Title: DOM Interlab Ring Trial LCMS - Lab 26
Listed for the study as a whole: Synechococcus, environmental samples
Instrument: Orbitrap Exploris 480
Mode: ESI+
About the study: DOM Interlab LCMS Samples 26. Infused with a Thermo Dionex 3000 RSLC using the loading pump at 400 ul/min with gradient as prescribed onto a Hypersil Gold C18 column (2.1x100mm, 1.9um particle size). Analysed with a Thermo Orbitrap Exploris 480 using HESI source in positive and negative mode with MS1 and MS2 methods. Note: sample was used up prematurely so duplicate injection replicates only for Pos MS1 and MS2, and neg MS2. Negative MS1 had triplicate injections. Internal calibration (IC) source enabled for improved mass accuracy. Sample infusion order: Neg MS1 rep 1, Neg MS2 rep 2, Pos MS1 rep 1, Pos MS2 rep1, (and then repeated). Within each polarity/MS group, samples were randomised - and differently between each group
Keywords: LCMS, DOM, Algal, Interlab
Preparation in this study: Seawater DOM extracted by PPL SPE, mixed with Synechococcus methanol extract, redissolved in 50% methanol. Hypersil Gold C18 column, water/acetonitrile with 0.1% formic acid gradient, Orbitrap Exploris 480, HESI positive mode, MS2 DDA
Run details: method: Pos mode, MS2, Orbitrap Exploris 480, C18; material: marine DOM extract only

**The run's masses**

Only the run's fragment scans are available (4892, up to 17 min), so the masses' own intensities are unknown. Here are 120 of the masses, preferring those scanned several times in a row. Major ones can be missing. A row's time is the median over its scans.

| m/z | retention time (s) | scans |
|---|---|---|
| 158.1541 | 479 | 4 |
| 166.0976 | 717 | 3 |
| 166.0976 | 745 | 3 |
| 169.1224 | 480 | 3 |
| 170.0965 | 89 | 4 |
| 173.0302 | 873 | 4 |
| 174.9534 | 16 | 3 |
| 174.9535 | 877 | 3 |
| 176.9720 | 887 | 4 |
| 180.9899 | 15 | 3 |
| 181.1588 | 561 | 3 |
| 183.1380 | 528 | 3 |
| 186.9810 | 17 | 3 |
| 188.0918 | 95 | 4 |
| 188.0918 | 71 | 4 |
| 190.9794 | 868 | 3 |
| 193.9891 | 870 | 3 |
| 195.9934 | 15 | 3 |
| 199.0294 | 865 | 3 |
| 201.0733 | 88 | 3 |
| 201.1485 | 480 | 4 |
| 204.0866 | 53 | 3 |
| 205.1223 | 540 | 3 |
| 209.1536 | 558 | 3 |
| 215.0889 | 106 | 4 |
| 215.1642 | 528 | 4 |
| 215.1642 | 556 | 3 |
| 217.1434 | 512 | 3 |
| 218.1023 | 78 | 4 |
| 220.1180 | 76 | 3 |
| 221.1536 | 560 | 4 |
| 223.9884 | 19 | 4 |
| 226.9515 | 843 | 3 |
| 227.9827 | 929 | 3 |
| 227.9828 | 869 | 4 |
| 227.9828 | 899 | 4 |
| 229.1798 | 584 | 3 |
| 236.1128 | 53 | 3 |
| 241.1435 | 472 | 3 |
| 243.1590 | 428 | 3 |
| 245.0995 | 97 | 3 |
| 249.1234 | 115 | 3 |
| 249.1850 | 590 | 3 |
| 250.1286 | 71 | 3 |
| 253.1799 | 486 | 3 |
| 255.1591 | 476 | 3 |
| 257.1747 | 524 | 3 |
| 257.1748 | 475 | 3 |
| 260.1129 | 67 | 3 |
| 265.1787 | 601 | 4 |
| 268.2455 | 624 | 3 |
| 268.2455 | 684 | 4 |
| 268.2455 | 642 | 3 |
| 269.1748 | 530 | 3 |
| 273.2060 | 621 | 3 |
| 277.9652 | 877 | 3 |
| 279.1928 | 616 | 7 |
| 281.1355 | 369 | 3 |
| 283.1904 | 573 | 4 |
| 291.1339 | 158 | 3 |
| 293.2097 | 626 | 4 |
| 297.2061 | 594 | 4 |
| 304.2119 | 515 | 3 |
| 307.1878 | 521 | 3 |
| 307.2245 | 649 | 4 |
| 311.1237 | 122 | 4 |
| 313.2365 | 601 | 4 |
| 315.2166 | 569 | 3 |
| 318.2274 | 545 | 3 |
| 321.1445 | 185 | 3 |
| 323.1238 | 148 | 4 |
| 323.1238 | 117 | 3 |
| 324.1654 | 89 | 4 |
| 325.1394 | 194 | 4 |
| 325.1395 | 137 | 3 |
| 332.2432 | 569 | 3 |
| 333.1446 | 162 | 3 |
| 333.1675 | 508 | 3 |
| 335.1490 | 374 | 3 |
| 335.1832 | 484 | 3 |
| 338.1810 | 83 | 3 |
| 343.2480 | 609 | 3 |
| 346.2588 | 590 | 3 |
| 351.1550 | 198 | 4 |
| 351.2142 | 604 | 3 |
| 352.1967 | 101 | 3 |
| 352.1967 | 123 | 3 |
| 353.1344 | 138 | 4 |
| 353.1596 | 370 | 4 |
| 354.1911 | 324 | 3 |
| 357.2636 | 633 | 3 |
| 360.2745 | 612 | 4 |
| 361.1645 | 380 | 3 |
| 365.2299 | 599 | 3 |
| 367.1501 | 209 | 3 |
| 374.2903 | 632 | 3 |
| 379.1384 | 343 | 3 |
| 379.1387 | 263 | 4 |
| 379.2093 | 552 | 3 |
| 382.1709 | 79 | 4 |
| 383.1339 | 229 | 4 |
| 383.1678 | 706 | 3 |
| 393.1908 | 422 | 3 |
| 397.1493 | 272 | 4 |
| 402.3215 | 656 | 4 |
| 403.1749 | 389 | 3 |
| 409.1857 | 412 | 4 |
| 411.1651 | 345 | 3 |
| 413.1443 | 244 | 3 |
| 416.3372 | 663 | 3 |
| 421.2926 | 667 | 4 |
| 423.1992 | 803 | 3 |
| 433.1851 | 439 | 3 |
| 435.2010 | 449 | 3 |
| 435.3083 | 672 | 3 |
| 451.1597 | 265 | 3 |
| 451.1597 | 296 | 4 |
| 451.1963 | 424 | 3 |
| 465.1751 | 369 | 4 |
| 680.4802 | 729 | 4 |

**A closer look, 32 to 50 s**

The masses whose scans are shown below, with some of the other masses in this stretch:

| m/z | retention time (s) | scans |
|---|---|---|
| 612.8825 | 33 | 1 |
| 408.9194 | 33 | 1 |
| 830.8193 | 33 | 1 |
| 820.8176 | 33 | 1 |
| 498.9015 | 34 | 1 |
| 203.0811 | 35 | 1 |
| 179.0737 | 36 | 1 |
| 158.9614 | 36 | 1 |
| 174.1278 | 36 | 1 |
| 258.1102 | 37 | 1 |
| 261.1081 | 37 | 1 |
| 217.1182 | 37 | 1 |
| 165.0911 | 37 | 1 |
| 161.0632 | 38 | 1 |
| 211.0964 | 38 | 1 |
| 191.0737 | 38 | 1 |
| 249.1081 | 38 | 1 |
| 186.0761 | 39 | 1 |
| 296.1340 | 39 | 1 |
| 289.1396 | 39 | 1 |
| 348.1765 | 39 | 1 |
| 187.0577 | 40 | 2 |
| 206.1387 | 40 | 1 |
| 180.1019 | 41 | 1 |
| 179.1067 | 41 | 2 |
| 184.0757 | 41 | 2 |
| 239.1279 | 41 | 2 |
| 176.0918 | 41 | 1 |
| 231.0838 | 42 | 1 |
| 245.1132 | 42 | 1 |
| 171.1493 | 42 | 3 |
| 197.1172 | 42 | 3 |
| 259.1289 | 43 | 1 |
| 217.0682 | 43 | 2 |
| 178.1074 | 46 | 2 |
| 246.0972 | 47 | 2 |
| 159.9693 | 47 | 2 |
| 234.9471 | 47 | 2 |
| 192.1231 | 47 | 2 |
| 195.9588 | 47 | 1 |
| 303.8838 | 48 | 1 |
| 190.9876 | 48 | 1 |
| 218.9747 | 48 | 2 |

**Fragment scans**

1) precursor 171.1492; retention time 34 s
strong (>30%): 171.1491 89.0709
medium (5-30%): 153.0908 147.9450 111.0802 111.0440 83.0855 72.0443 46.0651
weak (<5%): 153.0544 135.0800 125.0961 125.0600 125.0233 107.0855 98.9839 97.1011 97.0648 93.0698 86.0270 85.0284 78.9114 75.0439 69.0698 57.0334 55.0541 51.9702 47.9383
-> Likely formula C9H18N2O ([M+H]+, ion C9H19N2O+). Confidence 0.96.
Chance of each structure for C9H18N2O [M+H]+: 0.44 3-Cyclohexyl-1,1-dimethylurea, CN(C)C(=O)NC1CCCCC1 | 0.56 none of these
Fragment ions: m/z 171.1491 C9H19N2O+ (precursor) | m/z 125.0961 C8H13O+ loss of CH6N2 | m/z 111.0802 C7H11O+ loss of C2H8N2 | m/z 107.0855 C8H11+ | m/z 97.1011 C7H13+ loss of C2H6N2O | m/z 97.0648 C6H9O+ loss of C3H10N2 | m/z 93.0698 C7H9+ | m/z 89.0709 C3H9N2O+ loss of C6H10 | m/z 83.0855 C6H11+ loss of C3H8N2O | m/z 72.0443 C3H6NO+ loss of C6H13N | m/z 69.0698 C5H9+ | m/z 57.0334 C3H5O+ | m/z 55.0541 C4H7+ | m/z 46.0651 C2H8N+

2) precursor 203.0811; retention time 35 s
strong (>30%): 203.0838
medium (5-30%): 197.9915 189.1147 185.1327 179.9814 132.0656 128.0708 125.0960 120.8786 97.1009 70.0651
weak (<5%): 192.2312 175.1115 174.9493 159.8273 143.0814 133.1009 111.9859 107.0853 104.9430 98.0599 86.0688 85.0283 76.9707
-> Fragments with one fitting formula: 128.0708 C6H10NO2+, 125.0960 C8H13O+, 107.0853 C8H11+, 97.1009 C7H13+, 70.0651 C4H8N+. Often a marker: 70.0651 (proline immonium); isomers are possible. No confident formula. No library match.

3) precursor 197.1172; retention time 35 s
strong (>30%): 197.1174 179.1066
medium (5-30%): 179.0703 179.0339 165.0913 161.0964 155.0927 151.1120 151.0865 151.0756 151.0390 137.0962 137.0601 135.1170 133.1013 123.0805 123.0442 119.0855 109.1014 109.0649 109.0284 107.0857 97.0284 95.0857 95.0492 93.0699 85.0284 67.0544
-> Likely Loliolide, CC1(C)CC(O)CC2(C)OC(=O)C=C12 (C11H16O3, [M+H]+). Confidence 0.78.
Chance of each structure for C11H16O3 [M+H]+: 0.78 Loliolide, CC1(C)CC(O)CC2(C)OC(=O)C=C12 | 0.22 none of these
Fragment ions: m/z 197.1174 C11H17O3+ (precursor) | m/z 179.1066 C11H15O2+ loss of H2O | m/z 165.0913 C10H13O2+ loss of CH4O | m/z 161.0964 C11H13O+ loss of 2 H2O | m/z 151.1120 C10H15O+ loss of CH2O2 | m/z 151.0756 C9H11O2+ loss of C2H6O | m/z 137.0962 C9H13O+ loss of C2H4O2 | m/z 137.0601 C8H9O2+ loss of C3H8O | m/z 135.1170 C10H15+ loss of CH2O3 | m/z 133.1013 C10H13+ loss of CH2O2 + H2O | m/z 123.0805 C8H11O+ loss of C3H6O2 | m/z 123.0442 C7H7O2+ loss of C4H10O | m/z 119.0855 C9H11+ loss of C2H6O3 | m/z 109.1014 C8H13+ loss of C3H4O3 | m/z 109.0649 C7H9O+ loss of C4H8O2 | m/z 109.0284 C6H5O2+ loss of C5H12O | m/z 107.0857 C8H11+ loss of C3H6O3 | m/z 97.0284 C5H5O2+ | m/z 95.0857 C7H11+ | m/z 95.0492 C6H7O+ | m/z 93.0699 C7H9+ | m/z 85.0284 C4H5O2+ | m/z 67.0544 C5H7+

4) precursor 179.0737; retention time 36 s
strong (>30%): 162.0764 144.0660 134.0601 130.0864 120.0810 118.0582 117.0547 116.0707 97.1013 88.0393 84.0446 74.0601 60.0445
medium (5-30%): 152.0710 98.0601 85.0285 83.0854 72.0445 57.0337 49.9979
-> Fragments with one fitting formula: 117.0547 C5H9O3+, 116.0707 C5H10NO2+, 97.1013 C7H13+, 83.0854 C6H11+, 57.0337 C3H5O+. No confident formula. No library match.

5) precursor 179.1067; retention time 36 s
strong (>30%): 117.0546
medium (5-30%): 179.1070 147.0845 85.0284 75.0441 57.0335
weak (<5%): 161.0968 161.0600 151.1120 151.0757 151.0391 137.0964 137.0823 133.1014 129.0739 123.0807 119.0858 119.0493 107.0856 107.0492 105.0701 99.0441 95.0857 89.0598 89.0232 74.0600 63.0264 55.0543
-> The ion is C11H15O2+. Some main peaks are unassigned, so the spectrum may be mixed.

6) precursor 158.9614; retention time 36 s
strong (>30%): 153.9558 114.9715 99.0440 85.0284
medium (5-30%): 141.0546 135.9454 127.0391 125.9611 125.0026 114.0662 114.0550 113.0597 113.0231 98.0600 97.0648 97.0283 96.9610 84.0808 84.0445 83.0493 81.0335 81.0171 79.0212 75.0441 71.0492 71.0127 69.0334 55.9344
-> Likely salt cluster ion. Confidence 0.93.

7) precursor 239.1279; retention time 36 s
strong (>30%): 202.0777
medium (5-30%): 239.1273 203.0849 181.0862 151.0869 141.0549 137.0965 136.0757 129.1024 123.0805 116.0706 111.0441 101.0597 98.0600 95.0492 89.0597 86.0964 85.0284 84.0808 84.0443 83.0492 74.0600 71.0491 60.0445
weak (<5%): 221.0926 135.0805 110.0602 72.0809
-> Fragments with one fitting formula: 141.0549 C7H9O3+, 137.0965 C9H13O+, 129.1024 C6H13N2O+, 123.0805 C8H11O+, 116.0706 C5H10NO2+, 111.0441 C6H7O2+, 101.0597 C5H9O2+, 95.0492 C6H7O+, 89.0597 C4H9O2+, 86.0964 C5H12N+, 85.0284 C4H5O2+, 84.0808 C5H10N+, 83.0492 C5H7O+, 74.0600 C3H8NO+, 71.0491 C4H7O+, 60.0445 C2H6NO+. No confident formula. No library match.

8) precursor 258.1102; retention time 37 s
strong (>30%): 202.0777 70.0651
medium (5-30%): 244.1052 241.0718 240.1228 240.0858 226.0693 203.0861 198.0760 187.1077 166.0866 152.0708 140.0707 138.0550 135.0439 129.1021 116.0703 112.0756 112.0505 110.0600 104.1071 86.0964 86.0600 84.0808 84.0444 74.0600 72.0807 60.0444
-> Ion formula probably C8H21NO6P+. This spectrum alone may not be enough to confirm it.

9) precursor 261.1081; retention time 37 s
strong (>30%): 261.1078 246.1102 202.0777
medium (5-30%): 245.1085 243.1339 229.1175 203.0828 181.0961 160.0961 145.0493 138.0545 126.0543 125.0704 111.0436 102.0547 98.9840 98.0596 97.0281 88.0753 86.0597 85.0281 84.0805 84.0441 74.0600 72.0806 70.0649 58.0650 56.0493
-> Fragments with one fitting formula: 145.0493 C6H9O4+, 138.0545 C7H8NO2+, 111.0436 C6H7O2+, 102.0547 C4H8NO2+, 98.0596 C5H8NO+, 97.0281 C5H5O2+, 88.0753 C4H10NO+, 86.0597 C4H8NO+, 85.0281 C4H5O2+, 84.0805 C5H10N+, 84.0441 C4H6NO+, 74.0600 C3H8NO+, 72.0806 C4H10N+, 70.0649 C4H8N+, 58.0650 C3H8N+, 56.0493 C3H6N+. No confident formula. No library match.

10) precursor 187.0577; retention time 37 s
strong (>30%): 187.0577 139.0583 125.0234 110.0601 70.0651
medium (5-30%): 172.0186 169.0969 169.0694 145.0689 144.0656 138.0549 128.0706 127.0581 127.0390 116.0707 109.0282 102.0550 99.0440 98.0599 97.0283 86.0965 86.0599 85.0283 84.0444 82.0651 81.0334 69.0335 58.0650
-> Fragments with one fitting formula: 110.0601 C6H8NO+, 84.0444 C4H6NO+, 82.0651 C5H8N+. Often a marker: 84.0444 (glutamate or glutamine fragment); isomers are possible. No confident formula. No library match.

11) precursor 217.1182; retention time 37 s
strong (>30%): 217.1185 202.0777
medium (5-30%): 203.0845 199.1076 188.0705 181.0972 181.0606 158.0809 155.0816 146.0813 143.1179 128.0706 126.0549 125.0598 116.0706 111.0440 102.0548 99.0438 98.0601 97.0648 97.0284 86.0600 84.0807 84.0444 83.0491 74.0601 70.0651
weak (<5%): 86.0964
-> Likely formula C9H16N2O4 ([M+H]+, ion C9H17N2O4+). Confidence 0.85. Class: Carboxylic acids and derivatives.
Fragment ions: m/z 217.1185 C9H17N2O4+ (precursor) | m/z 199.1076 C9H15N2O3+ loss of H2O | m/z 181.0972 C9H13N2O2+ loss of 2 H2O | m/z 158.0809 C7H12NO3+ loss of C2H5NO | m/z 155.0816 C7H11N2O2+ loss of C2H6O2 | m/z 146.0813 C6H12NO3+ loss of C3H5NO | m/z 143.1179 C7H15N2O+ loss of C2H2O3 | m/z 128.0706 C6H10NO2+ loss of C3H7NO2 | m/z 126.0549 C6H8NO2+ loss of C3H9NO2 | m/z 125.0598 C7H9O2+ loss of C2H8N2O2 | m/z 116.0706 C5H10NO2+ | m/z 111.0440 C6H7O2+ | m/z 102.0548 C4H8NO2+ | m/z 99.0438 C5H7O2+ | m/z 98.0601 C5H8NO+ | m/z 97.0648 C6H9O+ | m/z 97.0284 C5H5O2+ | m/z 86.0964 C5H12N+ | m/z 86.0600 C4H8NO+ | m/z 84.0807 C5H10N+ | m/z 84.0444 C4H6NO+ | m/z 83.0491 C5H7O+ | m/z 74.0601 C3H8NO+ | m/z 70.0651 C4H8N+

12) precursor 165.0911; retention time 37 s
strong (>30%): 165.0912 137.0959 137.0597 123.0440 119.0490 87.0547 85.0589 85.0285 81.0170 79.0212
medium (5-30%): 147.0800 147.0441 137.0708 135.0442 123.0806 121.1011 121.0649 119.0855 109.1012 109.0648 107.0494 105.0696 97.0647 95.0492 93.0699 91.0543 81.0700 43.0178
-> The ion is C10H13O2+. Confidence 0.99.
Chance of each structure for C10H12O2 [M+H]+: 0.31 Duroquinone, CC1=C(C)C(=O)C(C)=C(C)C1=O | 0.06 CC1COCC2C(C=O)=CC=C12 | 0.04 3,7,7-trimethylcyclohepta-3,5-diene-1,2-dione, CC1=CC=CC(C)(C)C(=O)C1=O | 0.59 none of these
Fragment ions: m/z 165.0912 C10H13O2+ (precursor) | m/z 147.0800 C10H11O+ loss of H2O | m/z 137.0959 C9H13O+ loss of CO | m/z 137.0597 C8H9O2+ loss of C2H4 | m/z 135.0442 C8H7O2+ loss of C2H6 | m/z 123.0806 C8H11O+ loss of C2H2O | m/z 123.0440 C7H7O2+ loss of C3H6 | m/z 121.1011 C9H13+ loss of CO2 | m/z 121.0649 C8H9O+ loss of C2H4O | m/z 119.0855 C9H11+ loss of CH2O2 | m/z 119.0490 C8H7O+ loss of C2H6O | m/z 109.1012 C8H13+ loss of C2O2 | m/z 109.0648 C7H9O+ loss of C3H4O | m/z 107.0494 C7H7O+ loss of C3H6O | m/z 105.0696 C8H9+ loss of C2H4O2 | m/z 97.0647 C6H9O+ loss of C4H4O | m/z 95.0492 C6H7O+ loss of C4H6O | m/z 93.0699 C7H9+ loss of C3H4O2 | m/z 91.0543 C7H7+ loss of C3H6O2 | m/z 85.0285 C4H5O2+ loss of C6H8 | m/z 81.0700 C6H9+ loss of C4H4O2 | m/z 43.0178 C2H3O+

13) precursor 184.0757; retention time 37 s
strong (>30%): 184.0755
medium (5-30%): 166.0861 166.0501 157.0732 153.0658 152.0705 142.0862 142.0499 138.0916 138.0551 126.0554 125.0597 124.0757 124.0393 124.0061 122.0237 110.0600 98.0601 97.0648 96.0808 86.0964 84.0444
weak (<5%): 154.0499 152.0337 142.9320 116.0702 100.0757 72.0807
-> No confident formula. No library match.

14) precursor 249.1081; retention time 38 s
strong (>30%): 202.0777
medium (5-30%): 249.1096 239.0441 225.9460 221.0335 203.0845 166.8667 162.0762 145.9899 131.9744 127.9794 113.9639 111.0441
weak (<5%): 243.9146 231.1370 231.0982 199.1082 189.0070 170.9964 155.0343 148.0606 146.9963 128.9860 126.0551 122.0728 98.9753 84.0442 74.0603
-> Ion formula probably C9H17N2O6+. This ion alone may not settle the call. Some main peaks are unassigned, so the spectrum may be mixed.

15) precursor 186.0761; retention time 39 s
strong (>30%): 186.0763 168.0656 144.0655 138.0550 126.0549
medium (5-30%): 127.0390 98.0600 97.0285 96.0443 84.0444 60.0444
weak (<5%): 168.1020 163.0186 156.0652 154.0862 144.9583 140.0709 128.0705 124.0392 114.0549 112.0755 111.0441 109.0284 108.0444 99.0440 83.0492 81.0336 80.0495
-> The ion is C8H12NO4+. Confidence 1.00. Class: Organooxygen compounds. Possibly formed in the source.
Fragment ions: m/z 186.0763 C8H12NO4+ (precursor) | m/z 168.0656 C8H10NO3+ loss of H2O | m/z 144.0655 C6H10NO3+ loss of C2H2O | m/z 138.0550 C7H8NO2+ loss of CH4O2 | m/z 127.0390 C6H7O3+ loss of C2H5NO | m/z 126.0549 C6H8NO2+ loss of C2H4O2 | m/z 109.0284 C6H5O2+ loss of C2H7NO2 | m/z 98.0600 C5H8NO+ loss of C3H4O3 | m/z 97.0285 C5H5O2+ loss of C3H7NO2 | m/z 96.0443 C5H6NO+ loss of C3H6O3 | m/z 84.0444 C4H6NO+ | m/z 60.0444 C2H6NO+

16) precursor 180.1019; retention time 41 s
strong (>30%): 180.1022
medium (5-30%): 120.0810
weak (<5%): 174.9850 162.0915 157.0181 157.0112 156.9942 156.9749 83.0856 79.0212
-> Likely formula C10H13NO2 ([M+H]+, ion C10H14NO2+).

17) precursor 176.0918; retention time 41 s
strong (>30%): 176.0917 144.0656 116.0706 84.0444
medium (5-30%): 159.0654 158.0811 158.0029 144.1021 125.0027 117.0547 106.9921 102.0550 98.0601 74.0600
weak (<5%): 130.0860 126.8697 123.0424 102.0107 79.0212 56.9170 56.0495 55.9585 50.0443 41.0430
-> [M+H]+ of C7H13NO4; best candidate, uncertain: dimethyl 2-aminopentanedioate, COC(=O)CCC(N)C(=O)OC. Confidence 0.68. Class: Carboxylic acids and derivatives.
Chance of each structure for C7H13NO4 [M+H]+: 0.68 dimethyl 2-aminopentanedioate, COC(=O)CCC(N)C(=O)OC | 0.32 none of these
Fragment ions: m/z 176.0917 C7H14NO4+ (precursor) | m/z 159.0654 C7H11O4+ loss of NH3 | m/z 158.0811 C7H12NO3+ loss of H2O | m/z 144.0656 C6H10NO3+ loss of CH4O | m/z 117.0547 C5H9O3+ loss of C2H5NO | m/z 116.0706 C5H10NO2+ loss of C2H4O2 | m/z 102.0550 C4H8NO2+ loss of C3H6O2 | m/z 98.0601 C5H8NO+ loss of C2H6O3 | m/z 84.0444 C4H6NO+ loss of C3H8O3 | m/z 74.0600 C3H8NO+

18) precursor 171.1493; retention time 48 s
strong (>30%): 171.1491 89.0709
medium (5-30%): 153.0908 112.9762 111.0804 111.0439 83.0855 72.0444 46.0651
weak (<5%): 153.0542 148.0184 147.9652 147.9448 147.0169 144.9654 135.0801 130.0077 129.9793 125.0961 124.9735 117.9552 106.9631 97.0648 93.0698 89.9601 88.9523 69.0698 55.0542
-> Likely formula C9H18N2O ([M+H]+, ion C9H19N2O+). Confidence 0.94.
Fragment ions: m/z 171.1491 C9H19N2O+ (precursor) | m/z 125.0961 C8H13O+ loss of CH6N2 | m/z 111.0804 C7H11O+ loss of C2H8N2 | m/z 97.0648 C6H9O+ loss of C3H10N2 | m/z 93.0698 C7H9+ | m/z 89.0709 C3H9N2O+ loss of C6H10 | m/z 83.0855 C6H11+ loss of C3H8N2O | m/z 72.0444 C3H6NO+ loss of C6H13N | m/z 69.0698 C5H9+ | m/z 55.0542 C4H7+ | m/z 46.0651 C2H8N+

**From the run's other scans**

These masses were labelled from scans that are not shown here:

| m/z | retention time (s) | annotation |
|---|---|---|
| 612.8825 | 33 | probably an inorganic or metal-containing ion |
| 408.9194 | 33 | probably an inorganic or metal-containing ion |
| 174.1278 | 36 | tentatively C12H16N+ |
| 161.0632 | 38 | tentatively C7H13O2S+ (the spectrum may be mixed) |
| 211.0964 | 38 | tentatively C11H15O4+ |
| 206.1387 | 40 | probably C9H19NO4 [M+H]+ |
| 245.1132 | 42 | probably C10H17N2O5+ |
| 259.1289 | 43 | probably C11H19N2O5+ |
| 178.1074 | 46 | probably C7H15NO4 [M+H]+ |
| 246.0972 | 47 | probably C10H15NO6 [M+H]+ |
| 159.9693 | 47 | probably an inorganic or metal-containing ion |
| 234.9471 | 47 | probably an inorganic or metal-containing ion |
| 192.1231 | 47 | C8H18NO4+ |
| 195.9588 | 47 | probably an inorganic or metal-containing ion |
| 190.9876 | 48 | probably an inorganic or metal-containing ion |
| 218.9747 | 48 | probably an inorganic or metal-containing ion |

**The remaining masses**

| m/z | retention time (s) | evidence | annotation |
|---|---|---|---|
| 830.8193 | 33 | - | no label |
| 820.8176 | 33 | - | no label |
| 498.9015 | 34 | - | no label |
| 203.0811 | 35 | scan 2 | no label |
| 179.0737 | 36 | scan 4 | no label |
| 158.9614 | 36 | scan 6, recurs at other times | probably a salt cluster ion (perhaps background, or a peak's tail) |
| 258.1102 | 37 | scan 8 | tentatively C8H21NO6P+ |
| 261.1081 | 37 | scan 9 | no label |
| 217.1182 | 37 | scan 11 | probably C9H16N2O4 [M+H]+ |
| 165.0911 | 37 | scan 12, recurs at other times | C10H13O2+ (perhaps background, or a peak's tail) |
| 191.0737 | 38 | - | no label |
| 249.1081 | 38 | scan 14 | tentatively C9H17N2O6+ (the spectrum may be mixed) |
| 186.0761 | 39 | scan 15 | C8H12NO4+ |
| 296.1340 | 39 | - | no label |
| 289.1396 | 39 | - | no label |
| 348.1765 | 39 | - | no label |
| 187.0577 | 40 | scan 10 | no label |
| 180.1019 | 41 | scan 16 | probably C10H13NO2 [M+H]+ |
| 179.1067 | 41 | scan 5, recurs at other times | probably C11H15O2+ (the spectrum may be mixed) (perhaps background, or a peak's tail) |
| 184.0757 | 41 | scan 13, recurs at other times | no label (perhaps background, or a peak's tail) |
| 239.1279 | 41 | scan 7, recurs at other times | no label (perhaps background, or a peak's tail) |
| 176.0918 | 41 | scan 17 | tentatively dimethyl 2-aminopentanedioate, C7H13NO4 [M+H]+ |
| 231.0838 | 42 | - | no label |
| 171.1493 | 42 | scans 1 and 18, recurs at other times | probably C9H18N2O [M+H]+ (perhaps background, or a peak's tail) |
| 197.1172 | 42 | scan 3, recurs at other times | likely Loliolide, C11H16O3 [M+H]+ (perhaps background, or a peak's tail) |
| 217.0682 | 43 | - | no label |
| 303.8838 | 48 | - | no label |